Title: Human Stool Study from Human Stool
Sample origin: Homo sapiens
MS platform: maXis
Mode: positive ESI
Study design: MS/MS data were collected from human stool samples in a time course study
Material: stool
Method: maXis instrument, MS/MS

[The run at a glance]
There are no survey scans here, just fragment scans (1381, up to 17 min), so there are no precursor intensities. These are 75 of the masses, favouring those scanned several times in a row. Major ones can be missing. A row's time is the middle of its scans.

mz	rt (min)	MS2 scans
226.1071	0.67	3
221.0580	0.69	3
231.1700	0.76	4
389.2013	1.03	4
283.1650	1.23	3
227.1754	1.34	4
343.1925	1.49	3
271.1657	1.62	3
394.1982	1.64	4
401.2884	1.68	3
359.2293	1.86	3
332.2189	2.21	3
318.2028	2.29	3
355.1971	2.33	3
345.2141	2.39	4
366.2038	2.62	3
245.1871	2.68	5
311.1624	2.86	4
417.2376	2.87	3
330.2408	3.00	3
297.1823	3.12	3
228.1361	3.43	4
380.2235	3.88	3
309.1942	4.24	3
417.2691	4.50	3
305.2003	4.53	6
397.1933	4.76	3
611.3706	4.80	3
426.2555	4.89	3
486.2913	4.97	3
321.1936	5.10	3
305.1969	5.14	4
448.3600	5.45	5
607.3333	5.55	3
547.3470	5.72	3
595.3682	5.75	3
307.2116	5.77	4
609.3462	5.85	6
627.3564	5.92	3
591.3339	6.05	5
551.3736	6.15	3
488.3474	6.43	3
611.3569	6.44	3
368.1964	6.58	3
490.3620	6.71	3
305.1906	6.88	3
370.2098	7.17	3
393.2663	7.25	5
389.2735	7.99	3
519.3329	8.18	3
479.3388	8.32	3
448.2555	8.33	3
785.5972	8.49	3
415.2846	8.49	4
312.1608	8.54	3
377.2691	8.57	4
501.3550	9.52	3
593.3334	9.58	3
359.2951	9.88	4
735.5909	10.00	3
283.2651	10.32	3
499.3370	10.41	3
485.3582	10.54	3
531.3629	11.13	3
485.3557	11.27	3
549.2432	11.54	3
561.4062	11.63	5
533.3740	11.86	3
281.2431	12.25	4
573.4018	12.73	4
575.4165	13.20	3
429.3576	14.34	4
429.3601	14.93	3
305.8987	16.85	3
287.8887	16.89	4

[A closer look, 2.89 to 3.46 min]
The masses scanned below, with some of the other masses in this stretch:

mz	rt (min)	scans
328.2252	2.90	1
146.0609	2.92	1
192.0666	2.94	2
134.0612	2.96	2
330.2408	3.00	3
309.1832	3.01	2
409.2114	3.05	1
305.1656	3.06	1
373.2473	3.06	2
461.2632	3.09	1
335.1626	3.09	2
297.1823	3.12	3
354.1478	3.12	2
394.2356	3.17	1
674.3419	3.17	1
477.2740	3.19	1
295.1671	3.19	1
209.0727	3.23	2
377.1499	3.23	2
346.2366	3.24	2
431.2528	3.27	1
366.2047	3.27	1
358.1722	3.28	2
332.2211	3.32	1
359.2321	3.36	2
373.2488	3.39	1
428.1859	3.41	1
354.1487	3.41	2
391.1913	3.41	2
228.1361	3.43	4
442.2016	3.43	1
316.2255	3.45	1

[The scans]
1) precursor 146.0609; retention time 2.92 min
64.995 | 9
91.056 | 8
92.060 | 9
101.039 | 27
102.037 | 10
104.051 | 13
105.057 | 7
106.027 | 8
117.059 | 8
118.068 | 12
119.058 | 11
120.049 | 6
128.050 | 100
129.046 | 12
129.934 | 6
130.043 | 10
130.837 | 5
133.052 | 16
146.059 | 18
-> Ion formula C9H8NO+; adduct and structure open. Estimated probability 0.98.
Annotated peaks:
91.056 = C7H7+ loss of C2HNO
101.039 = C8H5+ loss of CH3NO
104.051 = C7H6N+ loss of C2H2O
106.027 = C6H4NO+ loss of C3H4
128.050 = C9H6N+ loss of H2O
146.059 = C9H8NO+ (precursor)

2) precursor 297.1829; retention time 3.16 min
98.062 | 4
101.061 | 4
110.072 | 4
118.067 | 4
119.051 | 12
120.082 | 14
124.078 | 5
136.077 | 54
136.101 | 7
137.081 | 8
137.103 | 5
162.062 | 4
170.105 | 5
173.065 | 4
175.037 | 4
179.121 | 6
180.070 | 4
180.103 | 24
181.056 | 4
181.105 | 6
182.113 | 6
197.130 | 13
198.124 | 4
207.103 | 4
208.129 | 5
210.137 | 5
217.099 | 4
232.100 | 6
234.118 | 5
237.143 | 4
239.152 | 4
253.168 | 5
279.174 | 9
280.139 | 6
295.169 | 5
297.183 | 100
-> Tentative composition C15H25N2O4+. Estimated probability 0.55.
Annotated peaks:
101.061 = C5H9O2+
118.067 = C8H8N+
119.051 = C8H7O+
120.082 = C8H10N+
136.077 = C8H10NO+
180.103 = C10H14NO2+
197.130 = C10H17N2O2+
207.103 = C12H15O3+ loss of C3H10N2O
217.099 = C12H13N2O2+
279.174 = C15H23N2O3+ loss of H2O
297.183 = C15H25N2O4+ (precursor)

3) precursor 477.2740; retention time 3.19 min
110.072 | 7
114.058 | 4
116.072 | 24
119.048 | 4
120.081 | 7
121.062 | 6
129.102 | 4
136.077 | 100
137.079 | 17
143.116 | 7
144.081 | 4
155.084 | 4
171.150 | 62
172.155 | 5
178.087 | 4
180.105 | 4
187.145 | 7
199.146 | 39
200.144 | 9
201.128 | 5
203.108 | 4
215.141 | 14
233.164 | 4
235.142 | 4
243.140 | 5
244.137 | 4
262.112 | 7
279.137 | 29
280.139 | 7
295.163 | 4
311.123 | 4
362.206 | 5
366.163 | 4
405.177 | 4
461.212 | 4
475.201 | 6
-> Likely formula C24H36N4O6 ([M+H]+, ion C24H37N4O6+). Estimated probability 0.95.
Candidates for C24H36N4O6 [M+H]+, with the chance of each:
CC(C)C(N)C(=O)NC(C(=O)NC(Cc1ccc(O)cc1)C(=O)N1CCCC1C(=O)O)C(C)C (in silico) 0.22
other 0.78
Annotated peaks:
110.072 = C5H8N3+
116.072 = C5H10NO2+
119.048 = C8H7O+
120.081 = C8H10N+
121.062 = C3H9N2O3+
129.102 = C6H13N2O+
136.077 = C8H10NO+
144.081 = C10H10N+
155.084 = C7H11N2O2+
171.150 = C9H19N2O+
187.145 = C9H19N2O2+
199.146 = C10H19N2O2+
200.144 = C14H18N+
201.128 = C14H17O+
215.141 = C10H19N2O3+
243.140 = C16H19O2+
279.137 = C14H19N2O4+
362.206 = C19H28N3O4+
405.177 = C19H25N4O6+ loss of C5H12

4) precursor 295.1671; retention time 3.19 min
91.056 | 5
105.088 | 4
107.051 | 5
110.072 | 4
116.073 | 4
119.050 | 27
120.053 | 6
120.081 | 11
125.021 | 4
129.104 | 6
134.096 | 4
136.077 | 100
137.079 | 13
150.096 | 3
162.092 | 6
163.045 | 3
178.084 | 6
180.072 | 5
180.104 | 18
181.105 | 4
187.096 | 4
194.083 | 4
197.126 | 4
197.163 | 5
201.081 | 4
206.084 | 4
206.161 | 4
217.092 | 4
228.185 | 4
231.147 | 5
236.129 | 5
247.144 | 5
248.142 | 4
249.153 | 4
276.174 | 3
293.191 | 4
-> Likely formula C15H22N2O4 ([M+H]+, ion C15H23N2O4+). Estimated probability 0.80. Class: Carboxylic acids and derivatives.
Annotated peaks:
91.056 = C7H7+
107.051 = C7H7O+
119.050 = C8H7O+
120.081 = C8H10N+
129.104 = C6H13N2O+
136.077 = C8H10NO+
162.092 = C10H12NO+
180.104 = C10H14NO2+
194.083 = C10H12NO3+
197.163 = C11H21N2O+ loss of C4H2O3
236.129 = C13H18NO3+ loss of C2H5NO
247.144 = C14H19N2O2+ loss of CH4O2

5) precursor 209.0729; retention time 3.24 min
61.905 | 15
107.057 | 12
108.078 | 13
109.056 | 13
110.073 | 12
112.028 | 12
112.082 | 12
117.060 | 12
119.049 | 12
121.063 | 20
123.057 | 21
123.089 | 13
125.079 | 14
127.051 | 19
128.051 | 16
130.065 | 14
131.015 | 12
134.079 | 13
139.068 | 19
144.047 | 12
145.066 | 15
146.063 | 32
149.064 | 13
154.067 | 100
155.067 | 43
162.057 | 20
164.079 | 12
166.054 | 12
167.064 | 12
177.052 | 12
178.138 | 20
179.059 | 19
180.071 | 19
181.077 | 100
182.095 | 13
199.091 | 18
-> Tentative composition C13H9N2O+. A better scan would help confirm this. Much of the strong signal is not assigned to this ion.

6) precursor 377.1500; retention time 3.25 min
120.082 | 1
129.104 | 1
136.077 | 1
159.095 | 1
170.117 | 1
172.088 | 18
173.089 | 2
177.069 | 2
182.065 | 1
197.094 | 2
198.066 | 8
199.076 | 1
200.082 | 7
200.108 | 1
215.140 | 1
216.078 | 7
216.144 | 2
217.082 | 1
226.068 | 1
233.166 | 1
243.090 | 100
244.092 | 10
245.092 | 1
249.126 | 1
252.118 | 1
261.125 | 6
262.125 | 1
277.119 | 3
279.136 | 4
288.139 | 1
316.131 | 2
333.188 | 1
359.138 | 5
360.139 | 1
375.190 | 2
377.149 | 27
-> C17H20N4O6, seen as [M+H]+; assigned to Riboflavin, Cc1cc2nc3c(=O)[nH]c(=O)nc-3n(CC(O)C(O)C(O)CO)c2cc1C. Estimated probability 0.93. Class: Pteridines and derivatives.
Candidates for C17H20N4O6 [M+H]+, with the chance of each:
Riboflavin, Cc1cc2nc3c(=O)[nH]c(=O)nc-3n(CC(O)C(O)C(O)CO)c2cc1C 0.93
other 0.07
Annotated peaks:
172.088 = C10H10N3+
198.066 = C11H8N3O+
200.082 = C11H10N3O+
216.078 = C11H10N3O2+
243.090 = C12H11N4O2+ from *n1c2nc(=O)[nH]c(=O)c-2nc2cc(C)c(C)cc21
261.125 = C14H17N2O3+
359.138 = C17H19N4O5+ loss of H2O
377.149 = C17H21N4O6+ (precursor)

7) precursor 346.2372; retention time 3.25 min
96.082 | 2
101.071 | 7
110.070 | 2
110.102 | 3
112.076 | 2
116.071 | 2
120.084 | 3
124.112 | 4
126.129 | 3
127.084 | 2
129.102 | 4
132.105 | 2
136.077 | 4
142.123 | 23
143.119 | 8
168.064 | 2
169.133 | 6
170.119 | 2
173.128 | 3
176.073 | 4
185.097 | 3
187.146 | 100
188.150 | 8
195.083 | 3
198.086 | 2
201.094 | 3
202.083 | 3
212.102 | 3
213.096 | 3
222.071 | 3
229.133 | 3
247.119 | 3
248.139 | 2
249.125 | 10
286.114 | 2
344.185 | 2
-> Likely formula C16H31N3O5 ([M+H]+, ion C16H32N3O5+). Estimated probability 0.93. Class: Polypeptides. A better scan would help confirm this.
Candidates for C16H31N3O5 [M+H]+, with the chance of each:
Thr-Ile-Leu, CCC(C)C(NC(=O)C(N)C(C)O)C(=O)NC(CC(C)C)C(=O)O 0.09
Thr-Ile-Ile, CCC(C)C(NC(=O)C(NC(=O)C(N)C(C)O)C(C)CC)C(=O)O 0.07
Thr-Leu-Ile, CCC(C)C(NC(=O)C(CC(C)C)NC(=O)C(N)C(C)O)C(=O)O 0.05
Thr-Leu-Leu, CC(C)CC(NC(=O)C(CC(C)C)NC(=O)C(N)C(C)O)C(=O)O 0.04
other 0.75
Annotated peaks:
101.071 = C4H9N2O+
124.112 = C8H14N+
136.077 = C8H10NO+
142.123 = C8H16NO+
143.119 = C7H15N2O+
169.133 = C9H17N2O+
187.146 = C9H19N2O2+

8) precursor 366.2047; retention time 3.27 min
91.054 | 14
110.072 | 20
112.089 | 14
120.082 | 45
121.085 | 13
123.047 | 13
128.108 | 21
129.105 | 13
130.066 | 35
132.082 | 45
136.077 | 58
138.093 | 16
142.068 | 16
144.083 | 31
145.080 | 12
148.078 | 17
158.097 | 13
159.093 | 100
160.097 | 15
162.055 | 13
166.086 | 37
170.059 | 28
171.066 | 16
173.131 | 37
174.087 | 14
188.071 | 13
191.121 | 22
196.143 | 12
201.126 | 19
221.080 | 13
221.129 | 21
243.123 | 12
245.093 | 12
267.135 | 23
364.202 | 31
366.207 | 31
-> Tentative composition C18H28N3O5+. A better scan would help confirm this. Estimated probability 0.84.
Candidates for C18H27N3O5 [M+H]+, with the chance of each:
Tyr-Ala-Leu, CC(C)CC(NC(=O)C(C)NC(=O)C(N)Cc1ccc(O)cc1)C(=O)O 0.11
Tyr-Leu-Ala, CC(C)CC(NC(=O)C(N)Cc1ccc(O)cc1)C(=O)NC(C)C(=O)O 0.05
Ile-Tyr-Ala, CCC(C)C(N)C(=O)NC(Cc1ccc(O)cc1)C(=O)NC(C)C(=O)O 0.04
Tyr-Ile-Ala, CCC(C)C(NC(=O)C(N)Cc1ccc(O)cc1)C(=O)NC(C)C(=O)O 0.03
Ala-Tyr-Ile, CCC(C)C(NC(=O)C(Cc1ccc(O)cc1)NC(=O)C(C)N)C(=O)O 0.03
other 0.74
Annotated peaks:
91.054 = C7H7+
110.072 = C5H8N3+
120.082 = C8H10N+
128.108 = C7H14NO+
130.066 = C9H8N+
132.082 = C9H10N+
136.077 = C8H10NO+
138.093 = C8H12NO+
158.097 = C11H12N+
159.093 = C10H11N2+
162.055 = C9H8NO2+
166.086 = C9H12NO2+
170.059 = C11H8NO+
171.066 = C8H11O4+
173.131 = C8H17N2O2+
174.087 = C6H12N3O3+
188.071 = C11H10NO2+
196.143 = C10H18N3O+
221.129 = C12H17N2O2+
243.123 = C12H19O5+
267.135 = C13H19N2O4+ loss of C5H9NO

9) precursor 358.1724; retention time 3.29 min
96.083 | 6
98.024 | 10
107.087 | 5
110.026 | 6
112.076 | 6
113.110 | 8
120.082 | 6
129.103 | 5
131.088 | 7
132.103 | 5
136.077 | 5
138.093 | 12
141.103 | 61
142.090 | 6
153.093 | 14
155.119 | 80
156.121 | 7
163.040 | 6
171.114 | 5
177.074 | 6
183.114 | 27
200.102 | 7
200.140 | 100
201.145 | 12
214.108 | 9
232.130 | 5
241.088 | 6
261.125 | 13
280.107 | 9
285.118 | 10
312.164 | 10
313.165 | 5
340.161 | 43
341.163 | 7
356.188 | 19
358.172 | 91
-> Tentative composition C18H21FN5O2+. A better scan would help confirm this. Estimated probability 0.65.
Annotated peaks:
96.083 = C6H10N+
98.024 = C4H4NO2+
112.076 = C6H10NO+
129.103 = C6H13N2O+
131.088 = C7H12FO+
132.103 = C6H14NO2+
141.103 = C7H13N2O+
153.093 = C9H13O2+
155.119 = C8H15N2O+
171.114 = C8H15N2O2+
183.114 = C9H15N2O2+
241.088 = C13H10FN4+
280.107 = C16H14N3O2+ loss of C2H7FN2
285.118 = C15H14FN4O+ loss of C3H7NO
312.164 = C17H19FN5+ loss of CH2O2
313.165 = C17H21N4O2+ loss of CFN
340.161 = C18H19FN5O+ loss of H2O
358.172 = C18H21FN5O2+ (precursor)

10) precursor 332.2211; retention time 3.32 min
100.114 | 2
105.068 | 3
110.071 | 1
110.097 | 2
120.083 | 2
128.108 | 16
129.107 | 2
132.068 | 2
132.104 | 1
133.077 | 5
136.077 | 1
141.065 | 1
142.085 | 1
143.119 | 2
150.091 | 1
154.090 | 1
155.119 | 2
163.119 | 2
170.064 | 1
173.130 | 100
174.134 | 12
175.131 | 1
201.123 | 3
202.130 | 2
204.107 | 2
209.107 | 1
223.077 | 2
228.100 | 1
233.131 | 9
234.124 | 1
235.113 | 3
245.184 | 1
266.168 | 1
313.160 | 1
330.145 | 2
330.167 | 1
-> Likely formula C15H29N3O5 ([M+H]+, ion C15H30N3O5+). A better scan would help confirm this. Estimated probability 0.85.
Annotated peaks:
128.108 = C7H14NO+
133.077 = C8H9N2+
173.130 = C8H17N2O2+
233.131 = C13H17N2O2+

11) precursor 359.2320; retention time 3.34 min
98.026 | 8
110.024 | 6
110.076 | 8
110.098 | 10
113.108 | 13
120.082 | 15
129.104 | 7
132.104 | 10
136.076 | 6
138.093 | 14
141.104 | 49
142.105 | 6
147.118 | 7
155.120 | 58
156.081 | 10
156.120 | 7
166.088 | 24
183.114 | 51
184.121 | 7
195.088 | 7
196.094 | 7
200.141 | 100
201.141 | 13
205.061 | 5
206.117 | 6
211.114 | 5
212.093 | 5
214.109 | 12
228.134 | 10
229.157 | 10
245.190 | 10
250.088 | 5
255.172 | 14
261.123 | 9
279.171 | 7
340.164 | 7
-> Likely formula C16H30N4O5 ([M+H]+, ion C16H31N4O5+). A better scan would help confirm this. Estimated probability 0.81.
Annotated peaks:
110.024 = C5H4NO2+
110.098 = C7H12N+
113.108 = C6H13N2+
120.082 = C8H10N+
129.104 = C6H13N2O+
132.104 = C6H14NO2+
136.076 = C8H10NO+
138.093 = C8H12NO+
141.104 = C7H13N2O+
147.118 = C11H15+
155.120 = C8H15N2O+
156.081 = C11H10N+
166.088 = C9H12NO2+
183.114 = C9H15N2O2+
195.088 = C8H11N4O2+
196.094 = C5H14N3O5+
200.141 = C9H18N3O2+
201.141 = C13H17N2+
212.093 = C10H14NO4+
214.109 = C10H16NO4+
228.134 = C10H18N3O3+
229.157 = C11H21N2O3+
255.172 = C13H23N2O3+
261.123 = C9H17N4O5+ loss of C7H14
279.171 = C15H23N2O3+

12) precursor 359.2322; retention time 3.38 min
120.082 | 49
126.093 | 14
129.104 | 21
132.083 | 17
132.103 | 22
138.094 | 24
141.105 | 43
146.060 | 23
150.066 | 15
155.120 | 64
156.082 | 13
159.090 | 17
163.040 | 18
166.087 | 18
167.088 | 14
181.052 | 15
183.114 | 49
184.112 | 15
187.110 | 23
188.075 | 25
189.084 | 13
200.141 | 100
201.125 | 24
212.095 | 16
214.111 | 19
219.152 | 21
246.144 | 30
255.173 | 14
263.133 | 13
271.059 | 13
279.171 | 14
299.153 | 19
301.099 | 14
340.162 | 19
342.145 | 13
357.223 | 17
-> [M+H]+ of C16H30N4O5; a weak lead is Asn-Ile-Leu, CCC(C)C(NC(=O)C(N)CC(N)=O)C(=O)NC(CC(C)C)C(=O)O or something close to it. A better scan would help confirm this. Estimated probability 0.51.
Annotated peaks:
120.082 = C8H10N+
126.093 = C7H12NO+
129.104 = C6H13N2O+
132.083 = C9H10N+
132.103 = C6H14NO2+
146.060 = C9H8NO+
150.066 = C7H8N3O+
156.082 = C11H10N+
163.040 = C9H7O3+
166.087 = C9H12NO2+
167.088 = C13H11+
183.114 = C9H15N2O2+
184.112 = C13H14N+
187.110 = C8H15N2O3+
200.141 = C9H18N3O2+
201.125 = C9H17N2O3+
219.152 = C13H19N2O+
246.144 = C10H20N3O4+
255.173 = C13H23N2O3+
263.133 = C9H19N4O5+ loss of C7H12
279.171 = C15H23N2O3+

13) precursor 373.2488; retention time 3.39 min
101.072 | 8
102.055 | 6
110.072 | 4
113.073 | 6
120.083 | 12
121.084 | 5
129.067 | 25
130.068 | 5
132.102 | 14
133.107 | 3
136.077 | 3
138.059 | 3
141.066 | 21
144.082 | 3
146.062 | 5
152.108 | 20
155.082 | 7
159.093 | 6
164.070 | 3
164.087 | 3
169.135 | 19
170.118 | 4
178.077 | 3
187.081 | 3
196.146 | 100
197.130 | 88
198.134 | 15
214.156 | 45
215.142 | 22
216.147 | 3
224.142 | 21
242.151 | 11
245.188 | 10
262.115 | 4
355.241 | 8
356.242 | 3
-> [M+H]+ of C17H32N4O5; a weak lead is Gln-Ile-Leu, CCC(C)C(NC(=O)C(N)CCC(N)=O)C(=O)NC(CC(C)C)C(=O)O or something close to it. Estimated probability 0.51.
Annotated peaks:
101.072 = C4H9N2O+
102.055 = C4H8NO2+
120.083 = C8H10N+
129.067 = C5H9N2O2+
132.102 = C6H14NO2+
141.066 = C6H9N2O2+
152.108 = C9H14NO+
155.082 = C7H11N2O2+
159.093 = C10H11N2+
169.135 = C9H17N2O+
170.118 = C9H16NO2+
196.146 = C10H18N3O+
197.130 = C10H17N2O2+
214.156 = C10H20N3O2+
242.151 = C11H20N3O3+
245.188 = C12H25N2O3+

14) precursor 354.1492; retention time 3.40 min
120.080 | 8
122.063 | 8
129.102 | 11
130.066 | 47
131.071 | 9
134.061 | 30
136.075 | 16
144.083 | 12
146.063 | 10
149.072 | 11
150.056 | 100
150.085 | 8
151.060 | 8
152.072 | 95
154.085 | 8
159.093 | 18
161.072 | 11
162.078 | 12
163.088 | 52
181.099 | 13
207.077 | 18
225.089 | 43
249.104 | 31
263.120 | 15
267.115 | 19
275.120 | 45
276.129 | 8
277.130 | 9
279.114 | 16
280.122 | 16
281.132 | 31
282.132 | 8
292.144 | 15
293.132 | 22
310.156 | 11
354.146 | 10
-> Likely formula C19H19N3O4 ([M+H]+, ion C19H20N3O4+). Estimated probability 0.85.
Candidates for C19H19N3O4 [M+H]+, with the chance of each:
Cc1ncc(CO)c(C2NC(C(=O)O)Cc3c2[nH]c2ccccc32)c1O 0.46
Cc1ncc(CO)c(C=NC(Cc2c[nH]c3ccccc23)C(=O)O)c1O 0.09
O=C(O)C1=CC(=CC=NC(Cc2c[nH]c3ccccc23)C(=O)O)CCN1 0.03
other 0.42
Annotated peaks:
120.080 = C8H10N+
129.102 = C6H13N2O+
130.066 = C9H8N+
134.061 = C8H8NO+
136.075 = C8H10NO+
149.072 = C8H9N2O+
150.056 = C8H8NO2+
152.072 = C8H10NO2+
154.085 = C8H12NO2+
159.093 = C10H11N2+
161.072 = C9H9N2O+
162.078 = C6H12NO4+
163.088 = C9H11N2O+
181.099 = C9H13N2O2+
207.077 = C10H11N2O3+
225.089 = C10H13N2O4+
249.104 = C16H13N2O+
263.120 = C17H15N2O+ loss of C2H5NO3
267.115 = C16H15N2O2+ loss of C3H5NO2
275.120 = C18H15N2O+ loss of CH5NO3
279.114 = C17H15N2O2+ loss of C2H5NO2
281.132 = C17H17N2O2+ loss of C2H3NO2
292.144 = C18H18N3O+ loss of CH2O3
293.132 = C18H17N2O2+ loss of CH3NO2
310.156 = C18H20N3O2+ loss of CO2
354.146 = C19H20N3O4+ (precursor)

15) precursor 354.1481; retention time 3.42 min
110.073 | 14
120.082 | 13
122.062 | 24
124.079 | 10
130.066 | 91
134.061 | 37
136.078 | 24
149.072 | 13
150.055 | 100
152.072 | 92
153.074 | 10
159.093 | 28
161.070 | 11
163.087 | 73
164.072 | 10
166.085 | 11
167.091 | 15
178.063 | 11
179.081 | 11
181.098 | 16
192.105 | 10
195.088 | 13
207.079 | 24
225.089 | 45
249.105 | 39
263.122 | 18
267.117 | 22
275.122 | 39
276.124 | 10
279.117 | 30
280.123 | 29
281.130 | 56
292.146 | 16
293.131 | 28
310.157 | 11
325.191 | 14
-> Likely formula C19H19N3O4 ([M+H]+, ion C19H20N3O4+). Estimated probability 0.85.
Candidates for C19H19N3O4 [M+H]+, with the chance of each:
Cc1ncc(CO)c(C2NC(C(=O)O)Cc3c2[nH]c2ccccc32)c1O 0.46
Cc1ncc(CO)c(C=NC(Cc2c[nH]c3ccccc23)C(=O)O)c1O 0.09
O=C(O)C1=CC(=CC=NC(Cc2c[nH]c3ccccc23)C(=O)O)CCN1 0.03
other 0.42
Annotated peaks:
110.073 = C5H8N3+
120.082 = C8H10N+
122.062 = C7H8NO+
130.066 = C9H8N+
134.061 = C8H8NO+
149.072 = C8H9N2O+
150.055 = C8H8NO2+
152.072 = C8H10NO2+
159.093 = C10H11N2+
161.070 = C9H9N2O+
163.087 = C9H11N2O+
164.072 = C9H10NO2+
166.085 = C4H12N3O4+
178.063 = C8H8N3O2+
179.081 = C9H11N2O2+
181.098 = C9H13N2O2+
249.105 = C16H13N2O+
275.122 = C18H15N2O+ loss of CH5NO3
279.117 = C17H15N2O2+ loss of C2H5NO2
281.130 = C17H17N2O2+ loss of C2H3NO2
292.146 = C18H18N3O+ loss of CH2O3
293.131 = C18H17N2O2+ loss of CH3NO2
310.157 = C18H20N3O2+ loss of CO2

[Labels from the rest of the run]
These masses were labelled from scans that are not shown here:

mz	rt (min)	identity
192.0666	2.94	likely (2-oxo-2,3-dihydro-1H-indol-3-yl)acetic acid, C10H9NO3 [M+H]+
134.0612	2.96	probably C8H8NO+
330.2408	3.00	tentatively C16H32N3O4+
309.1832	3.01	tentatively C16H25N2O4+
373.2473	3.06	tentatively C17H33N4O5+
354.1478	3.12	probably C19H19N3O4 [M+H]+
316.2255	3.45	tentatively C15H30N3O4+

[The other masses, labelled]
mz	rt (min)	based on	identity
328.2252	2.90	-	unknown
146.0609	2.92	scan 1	C9H8NO+
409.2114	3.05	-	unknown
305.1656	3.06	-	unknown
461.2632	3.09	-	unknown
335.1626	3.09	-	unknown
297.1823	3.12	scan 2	tentatively C15H25N2O4+
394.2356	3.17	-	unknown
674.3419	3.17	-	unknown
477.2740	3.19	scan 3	probably C24H36N4O6 [M+H]+
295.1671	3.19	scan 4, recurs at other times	probably C15H22N2O4 [M+H]+ (perhaps background, or a peak's tail)
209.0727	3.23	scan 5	tentatively C13H9N2O+ (the spectrum may be mixed)
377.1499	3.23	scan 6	Riboflavin, C17H20N4O6 [M+H]+
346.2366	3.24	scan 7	probably C16H31N3O5 [M+H]+
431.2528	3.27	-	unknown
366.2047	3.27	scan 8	tentatively C18H28N3O5+
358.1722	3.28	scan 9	tentatively C18H21FN5O2+
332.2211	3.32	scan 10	probably C15H29N3O5 [M+H]+
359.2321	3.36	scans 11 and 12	tentatively Asn-Ile-Leu or an isomer, C16H30N4O5 [M+H]+
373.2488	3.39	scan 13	tentatively Gln-Ile-Leu or an isomer, C17H32N4O5 [M+H]+
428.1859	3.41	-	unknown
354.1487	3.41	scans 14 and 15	probably C19H19N3O4 [M+H]+
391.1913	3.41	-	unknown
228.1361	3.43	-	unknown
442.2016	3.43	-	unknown